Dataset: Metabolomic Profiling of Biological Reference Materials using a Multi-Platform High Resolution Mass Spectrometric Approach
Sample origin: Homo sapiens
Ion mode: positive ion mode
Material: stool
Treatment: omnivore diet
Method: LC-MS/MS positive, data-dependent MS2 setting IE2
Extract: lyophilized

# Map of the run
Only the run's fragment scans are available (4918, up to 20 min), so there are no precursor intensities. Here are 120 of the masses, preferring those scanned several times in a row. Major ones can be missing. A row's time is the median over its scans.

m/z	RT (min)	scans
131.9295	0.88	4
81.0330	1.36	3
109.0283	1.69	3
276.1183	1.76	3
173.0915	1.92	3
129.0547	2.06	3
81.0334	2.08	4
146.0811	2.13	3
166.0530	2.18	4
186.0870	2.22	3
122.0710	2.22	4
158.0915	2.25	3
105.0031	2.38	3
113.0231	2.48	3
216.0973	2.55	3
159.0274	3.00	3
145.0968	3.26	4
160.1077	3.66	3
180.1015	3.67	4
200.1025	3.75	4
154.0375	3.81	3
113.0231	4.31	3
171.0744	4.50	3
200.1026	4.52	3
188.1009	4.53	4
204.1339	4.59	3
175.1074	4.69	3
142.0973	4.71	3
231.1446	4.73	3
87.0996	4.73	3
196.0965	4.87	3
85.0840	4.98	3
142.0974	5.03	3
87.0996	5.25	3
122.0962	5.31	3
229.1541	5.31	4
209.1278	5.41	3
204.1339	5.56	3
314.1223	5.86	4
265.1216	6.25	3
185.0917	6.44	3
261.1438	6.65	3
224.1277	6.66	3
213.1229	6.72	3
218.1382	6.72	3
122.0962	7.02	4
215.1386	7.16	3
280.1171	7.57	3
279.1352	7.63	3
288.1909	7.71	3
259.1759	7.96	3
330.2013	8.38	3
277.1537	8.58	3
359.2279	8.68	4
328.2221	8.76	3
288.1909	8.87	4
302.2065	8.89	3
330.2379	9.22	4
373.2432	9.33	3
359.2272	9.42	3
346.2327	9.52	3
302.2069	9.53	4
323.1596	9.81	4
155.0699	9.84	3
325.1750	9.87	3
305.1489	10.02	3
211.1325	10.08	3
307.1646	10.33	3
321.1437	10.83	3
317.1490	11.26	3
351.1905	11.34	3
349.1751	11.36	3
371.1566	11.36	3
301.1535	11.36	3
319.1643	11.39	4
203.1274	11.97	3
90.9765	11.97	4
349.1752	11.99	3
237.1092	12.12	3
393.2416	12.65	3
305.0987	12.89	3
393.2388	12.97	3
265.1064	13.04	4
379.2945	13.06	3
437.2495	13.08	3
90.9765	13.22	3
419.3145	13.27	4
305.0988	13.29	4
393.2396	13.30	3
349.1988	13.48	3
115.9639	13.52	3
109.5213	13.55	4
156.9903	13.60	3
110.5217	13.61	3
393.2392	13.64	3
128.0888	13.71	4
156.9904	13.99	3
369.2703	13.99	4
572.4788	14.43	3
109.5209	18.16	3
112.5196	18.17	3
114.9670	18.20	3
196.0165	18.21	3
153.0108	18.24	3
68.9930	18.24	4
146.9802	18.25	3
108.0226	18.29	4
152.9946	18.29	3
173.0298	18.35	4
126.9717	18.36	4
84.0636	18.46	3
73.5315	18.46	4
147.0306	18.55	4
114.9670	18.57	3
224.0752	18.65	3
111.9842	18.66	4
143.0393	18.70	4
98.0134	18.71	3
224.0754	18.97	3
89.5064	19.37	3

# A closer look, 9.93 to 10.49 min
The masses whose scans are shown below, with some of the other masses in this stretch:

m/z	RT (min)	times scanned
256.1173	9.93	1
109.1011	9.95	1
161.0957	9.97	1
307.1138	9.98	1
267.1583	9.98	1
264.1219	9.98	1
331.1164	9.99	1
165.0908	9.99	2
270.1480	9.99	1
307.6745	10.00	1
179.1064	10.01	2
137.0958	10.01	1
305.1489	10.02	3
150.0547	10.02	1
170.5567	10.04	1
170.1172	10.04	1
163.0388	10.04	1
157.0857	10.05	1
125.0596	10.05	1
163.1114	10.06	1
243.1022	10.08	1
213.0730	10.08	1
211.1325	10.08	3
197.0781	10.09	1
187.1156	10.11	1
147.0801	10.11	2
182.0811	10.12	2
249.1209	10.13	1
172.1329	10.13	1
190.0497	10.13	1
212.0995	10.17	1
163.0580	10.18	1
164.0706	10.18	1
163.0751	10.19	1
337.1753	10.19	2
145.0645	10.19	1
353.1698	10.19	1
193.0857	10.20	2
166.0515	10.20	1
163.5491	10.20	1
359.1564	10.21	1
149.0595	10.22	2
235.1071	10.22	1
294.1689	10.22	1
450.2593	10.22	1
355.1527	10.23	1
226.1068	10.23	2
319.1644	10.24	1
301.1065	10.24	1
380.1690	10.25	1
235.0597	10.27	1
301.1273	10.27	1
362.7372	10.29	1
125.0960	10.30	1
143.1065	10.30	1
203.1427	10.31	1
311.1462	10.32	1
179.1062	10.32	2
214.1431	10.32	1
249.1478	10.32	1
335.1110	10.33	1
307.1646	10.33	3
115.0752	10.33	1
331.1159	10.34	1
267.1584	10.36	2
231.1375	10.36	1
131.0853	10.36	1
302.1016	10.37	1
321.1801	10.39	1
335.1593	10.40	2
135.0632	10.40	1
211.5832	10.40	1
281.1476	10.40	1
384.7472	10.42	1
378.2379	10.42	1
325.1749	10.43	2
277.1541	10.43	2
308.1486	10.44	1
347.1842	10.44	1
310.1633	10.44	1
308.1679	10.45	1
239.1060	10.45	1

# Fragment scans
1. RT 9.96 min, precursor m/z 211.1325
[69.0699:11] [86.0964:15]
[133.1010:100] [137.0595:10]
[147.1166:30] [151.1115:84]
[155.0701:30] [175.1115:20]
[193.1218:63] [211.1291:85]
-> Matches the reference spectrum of Jasmonic acid. Formula C12H18O3, ion [M+H]+, structure CCC=CCC1C(=O)CCC1CC(=O)O. Isomers are not excluded.
Peak formulas, by exact mass: m/z 193.1218 C12H17O2+ (H2O lost); m/z 175.1115 C12H15O+ (2 H2O lost); m/z 155.0701 C8H11O3+ (*CC1C(=O)CCC1CC(=O)O); m/z 151.1115 C10H15O+ (*C1CCC(=O)C1CC=CCC); m/z 147.1166 C11H15+ (CH2O2 + H2O lost); m/z 137.0595 C8H9O2+ (C4H10O lost); m/z 133.1010 C10H13+ (C2H6O3 lost); m/z 69.0699 C5H9+ (*CC=CCC)

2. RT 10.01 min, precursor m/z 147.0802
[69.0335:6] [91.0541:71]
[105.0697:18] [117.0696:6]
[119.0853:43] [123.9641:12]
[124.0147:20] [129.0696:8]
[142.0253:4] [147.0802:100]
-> Composition C10H11O+; not identified further. (p = 1.00).
Peak formulas, by exact mass: m/z 147.0802 C10H11O+ (precursor); m/z 129.0696 C10H9+ (H2O lost); m/z 119.0853 C9H11+ (CO lost); m/z 117.0696 C9H9+ (CH2O lost); m/z 105.0697 C8H9+ (C2H2O lost); m/z 91.0541 C7H7+ (C3H4O lost); m/z 69.0335 C4H5O+ (C6H6 lost)

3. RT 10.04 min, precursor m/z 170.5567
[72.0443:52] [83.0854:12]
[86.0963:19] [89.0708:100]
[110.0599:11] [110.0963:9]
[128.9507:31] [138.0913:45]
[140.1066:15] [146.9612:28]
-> No confident formula. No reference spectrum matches.

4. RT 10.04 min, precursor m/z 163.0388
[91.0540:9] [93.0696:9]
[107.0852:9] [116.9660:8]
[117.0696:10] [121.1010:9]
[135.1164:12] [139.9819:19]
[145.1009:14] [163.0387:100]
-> Composition C9H7O3+; not identified further. This ion alone may not settle the call.

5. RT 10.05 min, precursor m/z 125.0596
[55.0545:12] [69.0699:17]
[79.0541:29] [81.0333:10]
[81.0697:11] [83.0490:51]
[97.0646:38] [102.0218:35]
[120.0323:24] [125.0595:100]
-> Composition C7H9O2+; not identified further. (p = 1.00).
Peak formulas, by exact mass: m/z 125.0595 C7H9O2+ (precursor); m/z 97.0646 C6H9O+ (CO lost); m/z 83.0490 C5H7O+ (C2H2O lost); m/z 81.0697 C6H9+ (CO2 lost); m/z 81.0333 C5H5O+ (C2H4O lost); m/z 79.0541 C6H7+ (CH2O2 lost); m/z 69.0699 C5H9+ (C2O2 lost); m/z 55.0545 C4H7+ (C3H2O2 lost)

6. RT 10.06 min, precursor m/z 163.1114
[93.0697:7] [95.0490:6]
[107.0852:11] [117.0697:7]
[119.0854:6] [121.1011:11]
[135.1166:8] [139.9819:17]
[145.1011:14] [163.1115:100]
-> Composition C11H15O+; not identified further. (p = 1.00).
Peak formulas, by exact mass: m/z 163.1115 C11H15O+ (precursor); m/z 145.1011 C11H13+ (H2O lost); m/z 135.1166 C10H15+ (CO lost); m/z 121.1011 C9H13+ (C2H2O lost); m/z 119.0854 C9H11+ (C2H4O lost); m/z 117.0697 C9H9+ (C2H6O lost); m/z 107.0852 C8H11+ (C3H4O lost); m/z 95.0490 C6H7O+ (C5H8 lost); m/z 93.0697 C7H9+ (C4H6O lost)

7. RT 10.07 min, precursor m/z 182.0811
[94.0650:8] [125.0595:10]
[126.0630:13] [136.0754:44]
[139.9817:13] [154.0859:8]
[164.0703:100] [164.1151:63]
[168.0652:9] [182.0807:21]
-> Composition C9H12NO3+; not identified further. (p = 0.95).
Peak formulas, by exact mass: m/z 182.0807 C9H12NO3+ (precursor); m/z 168.0652 C8H10NO3+ (CH2 lost); m/z 164.0703 C9H10NO2+ (H2O lost); m/z 154.0859 C8H12NO2+ (CO lost); m/z 136.0754 C8H10NO+ (CH2O2 lost); m/z 125.0595 C7H9O2+ (C2H3NO lost); m/z 94.0650 C6H8N+ (C3H4O3 lost)

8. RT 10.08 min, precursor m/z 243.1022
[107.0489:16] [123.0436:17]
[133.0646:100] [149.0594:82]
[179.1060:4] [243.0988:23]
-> Likely Equol, Oc1ccc(C2COc3cc(O)ccc3C2)cc1 (C15H14O3, [M+H]+). (p = 0.80).
Peak formulas, by exact mass: m/z 243.0988 C15H15O3+ (precursor); m/z 149.0594 C9H9O2+ (*C1COc2cc(O)ccc2C1); m/z 133.0646 C9H9O+ (C6H6O2 lost); m/z 123.0436 C7H7O2+ (C8H8O lost); m/z 107.0489 C7H7O+ hydroxybenzyl
Possible structures for C15H14O3 [M+H]+ (probability): Equol, Oc1ccc(C2COc3cc(O)ccc3C2)cc1, p=80%; 7,4'-Dihydroxyflavan, Oc1ccc(C2CCc3ccc(O)cc3O2)cc1, p=4%; something else, p=16%

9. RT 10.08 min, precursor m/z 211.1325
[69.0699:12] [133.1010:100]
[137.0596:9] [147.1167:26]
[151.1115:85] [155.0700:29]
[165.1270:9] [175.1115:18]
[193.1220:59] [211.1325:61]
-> [M+H]+, C12H18O3, OC(=O)CC1CCC(=O)C1CC=CCC, Jasmonic acid [level 2].
Peak formulas, by exact mass: m/z 211.1325 C12H19O3+ (precursor); m/z 193.1220 C12H17O2+ (H2O lost); m/z 175.1115 C12H15O+ (2 H2O lost); m/z 165.1270 C11H17O+ (CH2O2 lost); m/z 155.0700 C8H11O3+ (*CC1C(=O)CCC1CC(=O)O); m/z 151.1115 C10H15O+ (*C1CCC(=O)C1CC=CCC); m/z 147.1167 C11H15+ (CH2O2 + H2O lost); m/z 137.0596 C8H9O2+ (C4H10O lost); m/z 133.1010 C10H13+ (C2H6O3 lost); m/z 69.0699 C5H9+ (*CC=CCC)

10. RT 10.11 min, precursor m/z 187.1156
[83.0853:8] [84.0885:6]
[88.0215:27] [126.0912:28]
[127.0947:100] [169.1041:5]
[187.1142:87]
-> Composition C9H16NO3+; not identified further. The selected precursor is its M+1 isotope peak.

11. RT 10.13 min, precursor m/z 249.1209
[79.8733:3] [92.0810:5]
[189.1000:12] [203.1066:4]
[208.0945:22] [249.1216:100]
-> Best ion formula, uncertain: C11H18N2NaO3+. This ion alone may not settle the call. (p = 0.71).
Peak formulas, by exact mass: m/z 249.1216 C11H18N2NaO3+ (precursor); m/z 208.0945 C9H15NNaO3+ (C2H3N lost); m/z 189.1000 C9H14N2NaO+ (C2H4O2 lost)

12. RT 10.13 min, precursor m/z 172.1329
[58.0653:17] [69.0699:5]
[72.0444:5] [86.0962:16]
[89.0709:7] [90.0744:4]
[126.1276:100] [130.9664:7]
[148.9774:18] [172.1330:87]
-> C9H18NO2+; most likely C9H17NO2 as [M+H]+. No structure assigned. (p = 0.91). Class: Carboxylic acids and derivatives.
Peak formulas, by exact mass: m/z 172.1330 C9H18NO2+ (precursor); m/z 126.1276 C8H16N+ (CH2O2 lost); m/z 86.0962 C5H12N+ (C4H6O2 lost); m/z 72.0444 C3H6NO+ (C6H12O lost); m/z 69.0699 C5H9+ (C4H9NO2 lost); m/z 58.0653 C3H8N+ (C6H10O2 lost)
Possible structures for C9H17NO2 [M+H]+ (probability): 2-(cyclopropylamino)-4-methylpentanoic acid, CC(C)CC(NC1CC1)C(=O)O, p=7%; 4-methyl-2-(prop-2-enylamino)pentanoic acid, C=CCNC(CC(C)C)C(=O)O, p=7%; 3-methyl-2-(prop-2-enylamino)pentanoic acid, C=CCNC(C(=O)O)C(C)CC, p=6%; 2-(cyclopropylamino)-3-methylpentanoic acid, CCC(C)C(NC1CC1)C(=O)O, p=5%; something else, p=75%

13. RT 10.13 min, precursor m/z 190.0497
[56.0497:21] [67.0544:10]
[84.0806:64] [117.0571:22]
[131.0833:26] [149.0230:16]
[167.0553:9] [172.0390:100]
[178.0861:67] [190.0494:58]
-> C10H8NO3+; most likely C10H7NO3 as [M+H]+. No structure assigned.

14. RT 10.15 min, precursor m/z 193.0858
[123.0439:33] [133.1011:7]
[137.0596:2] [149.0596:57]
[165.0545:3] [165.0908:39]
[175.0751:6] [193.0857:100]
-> Composition C11H13O3+; not identified further. (p = 1.00).
Peak formulas, by exact mass: m/z 193.0857 C11H13O3+ (precursor); m/z 175.0751 C11H11O2+ (H2O lost); m/z 165.0908 C10H13O2+ (CO lost); m/z 165.0545 C9H9O3+ (C2H4 lost); m/z 149.0596 C9H9O2+ (C2H4O lost); m/z 123.0439 C7H7O2+ (C4H6O lost)

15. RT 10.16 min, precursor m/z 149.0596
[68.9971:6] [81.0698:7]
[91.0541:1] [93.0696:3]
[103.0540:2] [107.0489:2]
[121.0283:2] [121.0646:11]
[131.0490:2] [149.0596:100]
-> Composition C9H9O2+; not identified further. May be an in-source fragment. (p = 1.00).
Peak formulas, by exact mass: m/z 149.0596 C9H9O2+ (precursor); m/z 131.0490 C9H7O+ (H2O lost); m/z 121.0646 C8H9O+ (CO lost); m/z 121.0283 C7H5O2+ (C2H4 lost); m/z 107.0489 C7H7O+ (C2H2O lost); m/z 103.0540 C8H7+ (CH2O2 lost); m/z 93.0696 C7H9+ (C2O2 lost); m/z 91.0541 C7H7+ (C2H2O2 lost); m/z 68.9971 C3HO2+ (C6H8 lost)

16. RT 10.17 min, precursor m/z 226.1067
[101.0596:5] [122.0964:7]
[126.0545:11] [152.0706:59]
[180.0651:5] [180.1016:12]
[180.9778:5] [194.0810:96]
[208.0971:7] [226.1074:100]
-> C11H16NO4+; most likely C11H15NO4 as [M+H]+. No structure assigned. (p = 0.88).
Peak formulas, by exact mass: m/z 226.1074 C11H16NO4+ (precursor); m/z 208.0971 C11H14NO3+ (H2O lost); m/z 194.0810 C10H12NO3+ (CH4O lost); m/z 180.1016 C10H14NO2+ (CH2O2 lost); m/z 180.0651 C9H10NO3+ (C2H6O lost); m/z 152.0706 C8H10NO2+ (C3H6O2 lost); m/z 126.0545 C6H8NO2+ (C5H8O2 lost); m/z 122.0964 C8H12N+ (C3H4O4 lost); m/z 101.0596 C5H9O2+ (C6H7NO2 lost)

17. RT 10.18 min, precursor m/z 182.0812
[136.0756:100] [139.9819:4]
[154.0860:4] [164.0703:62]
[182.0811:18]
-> Composition C9H12NO3+; not identified further. (p = 1.00).
Peak formulas, by exact mass: m/z 182.0811 C9H12NO3+ (precursor); m/z 164.0703 C9H10NO2+ (H2O lost); m/z 154.0860 C8H12NO2+ (CO lost); m/z 136.0756 C8H10NO+ (CH2O2 lost)

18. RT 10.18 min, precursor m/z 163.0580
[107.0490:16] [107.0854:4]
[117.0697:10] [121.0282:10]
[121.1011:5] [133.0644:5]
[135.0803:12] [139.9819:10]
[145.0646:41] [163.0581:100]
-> Low-mass fragments fit 117.0697 C9H9+. No confident formula. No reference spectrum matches.

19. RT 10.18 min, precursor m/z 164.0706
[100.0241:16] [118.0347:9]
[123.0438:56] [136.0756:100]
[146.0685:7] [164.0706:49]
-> Composition C9H10NO2+; not identified further. (p = 0.99).
Peak formulas, by exact mass: m/z 164.0706 C9H10NO2+ (precursor); m/z 136.0756 C8H10NO+ (CO lost); m/z 123.0438 C7H7O2+ (C2H3N lost)

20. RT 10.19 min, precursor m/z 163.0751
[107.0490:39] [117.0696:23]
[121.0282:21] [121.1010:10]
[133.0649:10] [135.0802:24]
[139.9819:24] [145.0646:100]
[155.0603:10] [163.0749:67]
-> Composition C10H11O2+; not identified further. (p = 1.00).
Peak formulas, by exact mass: m/z 163.0749 C10H11O2+ (precursor); m/z 145.0646 C10H9O+ (H2O lost); m/z 135.0802 C9H11O+ (CO lost); m/z 133.0649 C9H9O+ (CH2O lost); m/z 121.0282 C7H5O2+ (C3H6 lost); m/z 117.0696 C9H9+ (CH2O2 lost); m/z 107.0490 C7H7O+ (C3H4O lost)

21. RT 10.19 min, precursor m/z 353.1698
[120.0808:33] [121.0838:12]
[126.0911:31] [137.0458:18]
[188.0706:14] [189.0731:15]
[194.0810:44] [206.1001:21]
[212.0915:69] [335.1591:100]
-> Best ion formula, uncertain: C17H25N2O6+. (p = 0.83).
Peak formulas, by exact mass: m/z 335.1591 C17H23N2O5+ (H2O lost); m/z 212.0915 C10H14NO4+ (C7H11NO2 lost); m/z 194.0810 C10H12NO3+ (C7H13NO3 lost); m/z 188.0706 C11H10NO2+ (C6H15NO4 lost); m/z 126.0911 C7H12NO+; m/z 120.0808 C8H10N+

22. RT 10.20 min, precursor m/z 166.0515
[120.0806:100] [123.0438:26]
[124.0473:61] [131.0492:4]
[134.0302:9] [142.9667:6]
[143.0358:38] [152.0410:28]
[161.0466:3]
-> Low-mass fragments fit 123.0438 C7H7O2+. No confident formula. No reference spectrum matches.

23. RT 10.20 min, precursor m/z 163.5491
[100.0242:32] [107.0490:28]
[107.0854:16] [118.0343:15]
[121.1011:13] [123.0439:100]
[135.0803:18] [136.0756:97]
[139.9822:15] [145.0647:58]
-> No confident formula. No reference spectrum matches.

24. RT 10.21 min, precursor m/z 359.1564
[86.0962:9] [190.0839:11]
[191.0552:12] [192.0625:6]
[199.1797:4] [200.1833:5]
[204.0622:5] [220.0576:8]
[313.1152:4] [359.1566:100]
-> Composition C17H24N2NaO5+; not identified further. This ion alone may not settle the call. (p = 0.96).
Peak formulas, by exact mass: m/z 359.1566 C17H24N2NaO5+ (precursor); m/z 313.1152 C15H18N2NaO4+ (C2H6O lost); m/z 220.0576 C9H11NNaO4+ (C8H13NO lost); m/z 204.0622 C9H11NNaO3+ (C8H13NO2 lost); m/z 192.0625 C8H11NNaO3+ (C9H13NO2 lost); m/z 191.0552 C8H10NNaO3+•; m/z 190.0839 C9H13NNaO2+ (C8H11NO3 lost); m/z 86.0962 C5H12N+

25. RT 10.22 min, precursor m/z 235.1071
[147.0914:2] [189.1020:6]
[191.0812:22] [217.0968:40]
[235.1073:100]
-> Composition C12H15N2O3+; not identified further. (p = 1.00).
Peak formulas, by exact mass: m/z 235.1073 C12H15N2O3+ (precursor); m/z 217.0968 C12H13N2O2+ (H2O lost); m/z 191.0812 C10H11N2O2+ (C2H4O lost); m/z 189.1020 C11H13N2O+ (CH2O2 lost); m/z 147.0914 C9H11N2+ (C3H4O3 lost)

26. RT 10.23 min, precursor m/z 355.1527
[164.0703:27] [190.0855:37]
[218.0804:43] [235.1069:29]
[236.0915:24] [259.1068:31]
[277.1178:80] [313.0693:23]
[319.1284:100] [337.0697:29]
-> No confident formula. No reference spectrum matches.

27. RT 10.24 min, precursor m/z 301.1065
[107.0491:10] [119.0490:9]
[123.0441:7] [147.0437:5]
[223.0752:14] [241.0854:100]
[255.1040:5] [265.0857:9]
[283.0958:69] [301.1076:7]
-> Composition C17H17O5+; not identified further. (p = 0.99).
Peak formulas, by exact mass: m/z 301.1076 C17H17O5+ (precursor); m/z 283.0958 C17H15O4+ (H2O lost); m/z 265.0857 C17H13O3+ (2 H2O lost); m/z 241.0854 C15H13O3+ (C2H4O2 lost); m/z 223.0752 C15H11O2+ (C2H6O3 lost); m/z 147.0437 C9H7O2+ (C8H10O3 lost); m/z 123.0441 C7H7O2+ (C10H10O3 lost); m/z 119.0490 C8H7O+ (C9H10O4 lost); m/z 107.0491 C7H7O+ (C10H10O4 lost)
Possible structures for C17H16O5 [M+H]+ (probability): O=C(O)C=Cc1ccc(O)c(O)c1CCc1ccc(O)cc1, p=6%; O=C1CC(c2ccc(O)c(O)c2)C(Cc2ccc(O)cc2)O1 (in silico), p=4%; something else, p=90%

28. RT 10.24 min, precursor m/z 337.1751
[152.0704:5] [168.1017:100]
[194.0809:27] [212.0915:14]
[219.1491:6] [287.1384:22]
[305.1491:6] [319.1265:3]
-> C17H25N2O5+; most likely C17H24N2O5 as [M+H]+. No structure assigned. (p = 0.74).
Peak formulas, by exact mass: m/z 305.1491 C16H21N2O4+ (CH4O lost); m/z 287.1384 C16H19N2O3+; m/z 219.1491 C13H19N2O+ (C4H6O4 lost); m/z 212.0915 C10H14NO4+ (C7H11NO lost); m/z 194.0809 C10H12NO3+ (C7H13NO2 lost); m/z 168.1017 C9H14NO2+ (C8H11NO3 lost); m/z 152.0704 C8H10NO2+ (C9H15NO3 lost)

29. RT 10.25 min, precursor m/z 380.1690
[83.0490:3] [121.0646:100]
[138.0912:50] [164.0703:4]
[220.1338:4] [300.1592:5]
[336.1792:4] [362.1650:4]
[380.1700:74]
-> Best ion formula, uncertain: C19H26NO7+. (p = 0.88).
Peak formulas, by exact mass: m/z 380.1700 C19H26NO7+ (precursor); m/z 336.1792 C18H26NO5+ (CO2 lost); m/z 300.1592 C18H22NO3+ (CH4O4 lost); m/z 220.1338 C13H18NO2+ (C6H8O5 lost); m/z 164.0703 C9H10NO2+; m/z 138.0912 C8H12NO+; m/z 121.0646 C8H9O+

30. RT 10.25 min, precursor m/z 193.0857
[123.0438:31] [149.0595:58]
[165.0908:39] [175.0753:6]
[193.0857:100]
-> Composition C11H13O3+; not identified further. (p = 1.00).
Peak formulas, by exact mass: m/z 193.0857 C11H13O3+ (precursor); m/z 175.0753 C11H11O2+ (H2O lost); m/z 165.0908 C10H13O2+ (CO lost); m/z 149.0595 C9H9O2+ (C2H4O lost); m/z 123.0438 C7H7O2+ (C4H6O lost)

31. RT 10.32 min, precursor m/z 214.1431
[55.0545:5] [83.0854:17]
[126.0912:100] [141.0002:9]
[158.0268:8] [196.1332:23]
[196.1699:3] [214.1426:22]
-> Composition C11H20NO3+; not identified further. (p = 1.00).
Peak formulas, by exact mass: m/z 214.1426 C11H20NO3+ (precursor); m/z 196.1332 C11H18NO2+ (H2O lost); m/z 126.0912 C7H12NO+ (C4H8O2 lost); m/z 83.0854 C6H11+ (C5H9NO3 lost); m/z 55.0545 C4H7+ (C7H13NO3 lost)

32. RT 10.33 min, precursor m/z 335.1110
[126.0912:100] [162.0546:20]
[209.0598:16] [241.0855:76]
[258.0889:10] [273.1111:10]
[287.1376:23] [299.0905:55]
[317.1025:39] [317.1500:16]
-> Neutral losses: 2 H2O to 299.0905. Low-mass fragments fit 126.0912 C7H12NO+. No confident formula. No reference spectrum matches.

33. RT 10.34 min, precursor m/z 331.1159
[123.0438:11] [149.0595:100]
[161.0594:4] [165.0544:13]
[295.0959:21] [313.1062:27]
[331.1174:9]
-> C18H19O6+; most likely C18H18O6 as [M+H]+. No structure assigned. (p = 0.99). Class: Furanoid lignans.
Peak formulas, by exact mass: m/z 331.1174 C18H19O6+ (precursor); m/z 313.1062 C18H17O5+ (H2O lost); m/z 295.0959 C18H15O4+ (2 H2O lost); m/z 165.0544 C9H9O3+ (C9H10O3 lost); m/z 161.0594 C10H9O2+ (C8H10O4 lost); m/z 149.0595 C9H9O2+ (C9H10O4 lost); m/z 123.0438 C7H7O2+
Possible structures for C18H18O6 [M+H]+ (probability): 3,4-bis[(3,4-dihydroxyphenyl)methyl]oxolan-2-one, O=C1OCC(Cc2ccc(O)c(O)c2)C1Cc1ccc(O)c(O)c1, p=13%; O=C1OCC(Cc2cc(O)cc(O)c2)C1Cc1cc(O)cc(O)c1 (in silico), p=6%; something else, p=81%

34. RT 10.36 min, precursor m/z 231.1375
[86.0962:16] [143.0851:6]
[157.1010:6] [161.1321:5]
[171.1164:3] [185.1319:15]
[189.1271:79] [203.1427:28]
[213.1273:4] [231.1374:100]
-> Level 4: C15H19O2+.
Peak formulas, by exact mass: m/z 231.1374 C15H19O2+ (precursor); m/z 213.1273 C15H17O+ (H2O lost); m/z 203.1427 C14H19O+ (CO lost); m/z 189.1271 C13H17O+ (C2H2O lost); m/z 185.1319 C14H17+ (CH2O2 lost); m/z 171.1164 C13H15+ (C2H4O2 lost); m/z 161.1321 C12H17+ (C3H2O2 lost); m/z 157.1010 C12H13+ (C3H6O2 lost); m/z 143.0851 C11H11+ (C4H8O2 lost)

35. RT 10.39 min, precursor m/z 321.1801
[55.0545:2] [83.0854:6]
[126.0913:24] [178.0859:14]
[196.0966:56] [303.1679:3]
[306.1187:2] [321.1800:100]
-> Best ion formula, uncertain: C17H25N2O4+. (p = 0.81).
Peak formulas, by exact mass: m/z 321.1800 C17H25N2O4+ (precursor); m/z 196.0966 C10H14NO3+ (C7H11NO lost); m/z 178.0859 C10H12NO2+ (C7H13NO2 lost); m/z 126.0913 C7H12NO+ (C10H13NO3 lost); m/z 83.0854 C6H11+; m/z 55.0545 C4H7+

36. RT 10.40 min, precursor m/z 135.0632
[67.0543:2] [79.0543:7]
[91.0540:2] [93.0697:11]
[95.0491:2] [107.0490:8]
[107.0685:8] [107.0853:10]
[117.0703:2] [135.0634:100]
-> Best ion formula, uncertain: C8H8NO+. The selected precursor is its M+1 isotope peak.

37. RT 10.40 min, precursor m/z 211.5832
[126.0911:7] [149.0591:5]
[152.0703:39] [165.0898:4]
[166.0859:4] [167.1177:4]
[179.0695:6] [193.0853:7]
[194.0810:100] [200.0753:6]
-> No confident formula. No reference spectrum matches.

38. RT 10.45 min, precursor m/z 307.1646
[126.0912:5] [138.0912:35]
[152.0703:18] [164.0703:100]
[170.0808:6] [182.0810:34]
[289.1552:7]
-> Composition C16H23N2O4+; not identified further. (p = 0.99).
Peak formulas, by exact mass: m/z 182.0810 C9H12NO3+ (C7H11NO lost); m/z 170.0808 C8H12NO3+ (C8H11NO lost); m/z 164.0703 C9H10NO2+ (C7H13NO2 lost); m/z 152.0703 C8H10NO2+ (C8H13NO2 lost); m/z 138.0912 C8H12NO+ (C8H11NO3 lost); m/z 126.0912 C7H12NO+ (C9H11NO3 lost)

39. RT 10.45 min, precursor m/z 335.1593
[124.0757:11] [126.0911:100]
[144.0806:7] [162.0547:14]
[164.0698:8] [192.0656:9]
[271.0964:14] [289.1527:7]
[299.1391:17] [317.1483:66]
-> C17H23N2O5+; most likely C17H22N2O5 as [M+H]+. No structure assigned. (p = 0.73).
Peak formulas, by exact mass: m/z 317.1483 C17H21N2O4+ (H2O lost); m/z 299.1391 C17H19N2O3+ (2 H2O lost); m/z 271.0964 C16H15O4+; m/z 192.0656 C10H10NO3+ (C7H13NO2 lost); m/z 164.0698 C9H10NO2+ (C8H13NO3 lost); m/z 162.0547 C9H8NO2+ (C8H15NO3 lost); m/z 144.0806 C10H10N+ (C7H13NO5 lost); m/z 126.0911 C7H12NO+; m/z 124.0757 C7H10NO+

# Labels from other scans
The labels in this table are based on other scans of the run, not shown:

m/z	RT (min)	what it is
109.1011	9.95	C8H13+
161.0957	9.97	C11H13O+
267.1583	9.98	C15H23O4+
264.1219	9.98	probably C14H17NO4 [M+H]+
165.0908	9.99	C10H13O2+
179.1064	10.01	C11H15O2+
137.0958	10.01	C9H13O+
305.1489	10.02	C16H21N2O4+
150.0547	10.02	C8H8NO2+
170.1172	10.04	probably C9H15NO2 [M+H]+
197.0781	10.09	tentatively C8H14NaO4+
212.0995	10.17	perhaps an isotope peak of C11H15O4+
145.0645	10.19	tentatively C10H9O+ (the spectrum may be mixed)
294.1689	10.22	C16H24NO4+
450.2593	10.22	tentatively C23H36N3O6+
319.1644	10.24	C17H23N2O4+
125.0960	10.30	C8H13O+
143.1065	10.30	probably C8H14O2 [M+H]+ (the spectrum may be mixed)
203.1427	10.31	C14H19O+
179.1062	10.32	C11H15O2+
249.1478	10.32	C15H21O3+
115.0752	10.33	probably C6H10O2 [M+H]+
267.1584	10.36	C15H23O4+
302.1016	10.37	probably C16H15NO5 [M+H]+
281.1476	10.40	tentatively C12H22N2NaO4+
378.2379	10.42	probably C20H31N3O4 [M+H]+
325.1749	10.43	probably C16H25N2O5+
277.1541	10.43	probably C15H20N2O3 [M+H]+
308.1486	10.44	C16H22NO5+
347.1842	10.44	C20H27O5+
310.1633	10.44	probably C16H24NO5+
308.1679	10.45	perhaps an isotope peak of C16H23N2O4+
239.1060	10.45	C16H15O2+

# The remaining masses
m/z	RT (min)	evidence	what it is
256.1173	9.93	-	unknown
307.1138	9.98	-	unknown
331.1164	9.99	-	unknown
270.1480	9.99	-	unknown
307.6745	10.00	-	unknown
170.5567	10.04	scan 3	unknown
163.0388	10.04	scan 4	probably C9H7O3+
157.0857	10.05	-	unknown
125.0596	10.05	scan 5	C7H9O2+
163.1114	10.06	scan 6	C11H15O+
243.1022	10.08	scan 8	likely Equol, C15H14O3 [M+H]+
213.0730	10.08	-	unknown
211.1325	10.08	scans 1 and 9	putatively Jasmonic acid, C12H18O3 [M+H]+
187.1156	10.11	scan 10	perhaps an isotope peak of C9H16NO3+
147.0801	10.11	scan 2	C10H11O+
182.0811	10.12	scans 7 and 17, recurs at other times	C9H12NO3+ (perhaps background, or a peak's tail)
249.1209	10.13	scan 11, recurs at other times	tentatively C11H18N2NaO3+ (perhaps background, or a peak's tail)
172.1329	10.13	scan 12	probably C9H17NO2 [M+H]+
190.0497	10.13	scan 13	probably C10H7NO3 [M+H]+
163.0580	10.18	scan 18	unknown
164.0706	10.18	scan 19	C9H10NO2+
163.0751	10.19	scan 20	C10H11O2+
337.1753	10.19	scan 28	probably C17H24N2O5 [M+H]+
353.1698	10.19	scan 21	tentatively C17H25N2O6+
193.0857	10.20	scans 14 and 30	C11H13O3+
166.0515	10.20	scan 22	unknown
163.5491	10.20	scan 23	unknown
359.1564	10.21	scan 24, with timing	probably [M+Na]+ of the molecule that gives 337.1753 (C17H24N2O5)
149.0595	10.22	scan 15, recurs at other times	C9H9O2+ (perhaps background, or a peak's tail)
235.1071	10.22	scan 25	C12H15N2O3+
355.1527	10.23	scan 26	unknown
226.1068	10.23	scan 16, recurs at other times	probably C11H15NO4 [M+H]+ (perhaps background, or a peak's tail)
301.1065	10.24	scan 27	C17H17O5+
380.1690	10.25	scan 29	tentatively C19H26NO7+
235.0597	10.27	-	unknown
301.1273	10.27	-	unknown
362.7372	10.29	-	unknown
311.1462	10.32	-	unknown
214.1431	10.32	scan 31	C11H20NO3+
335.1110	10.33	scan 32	unknown
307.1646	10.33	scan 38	C16H23N2O4+
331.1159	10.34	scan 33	probably C18H18O6 [M+H]+
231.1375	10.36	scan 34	C15H19O2+
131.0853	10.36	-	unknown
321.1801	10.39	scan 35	tentatively C17H25N2O4+
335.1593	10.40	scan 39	probably C17H22N2O5 [M+H]+
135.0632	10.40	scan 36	perhaps an isotope peak of C8H8NO+
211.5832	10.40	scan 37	unknown
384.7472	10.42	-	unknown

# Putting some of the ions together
- At 10.19 min, 2 masses probably come from one molecule, C17H24N2O5: 337.1753 [M+H]+ and 359.1564 [M+Na]+.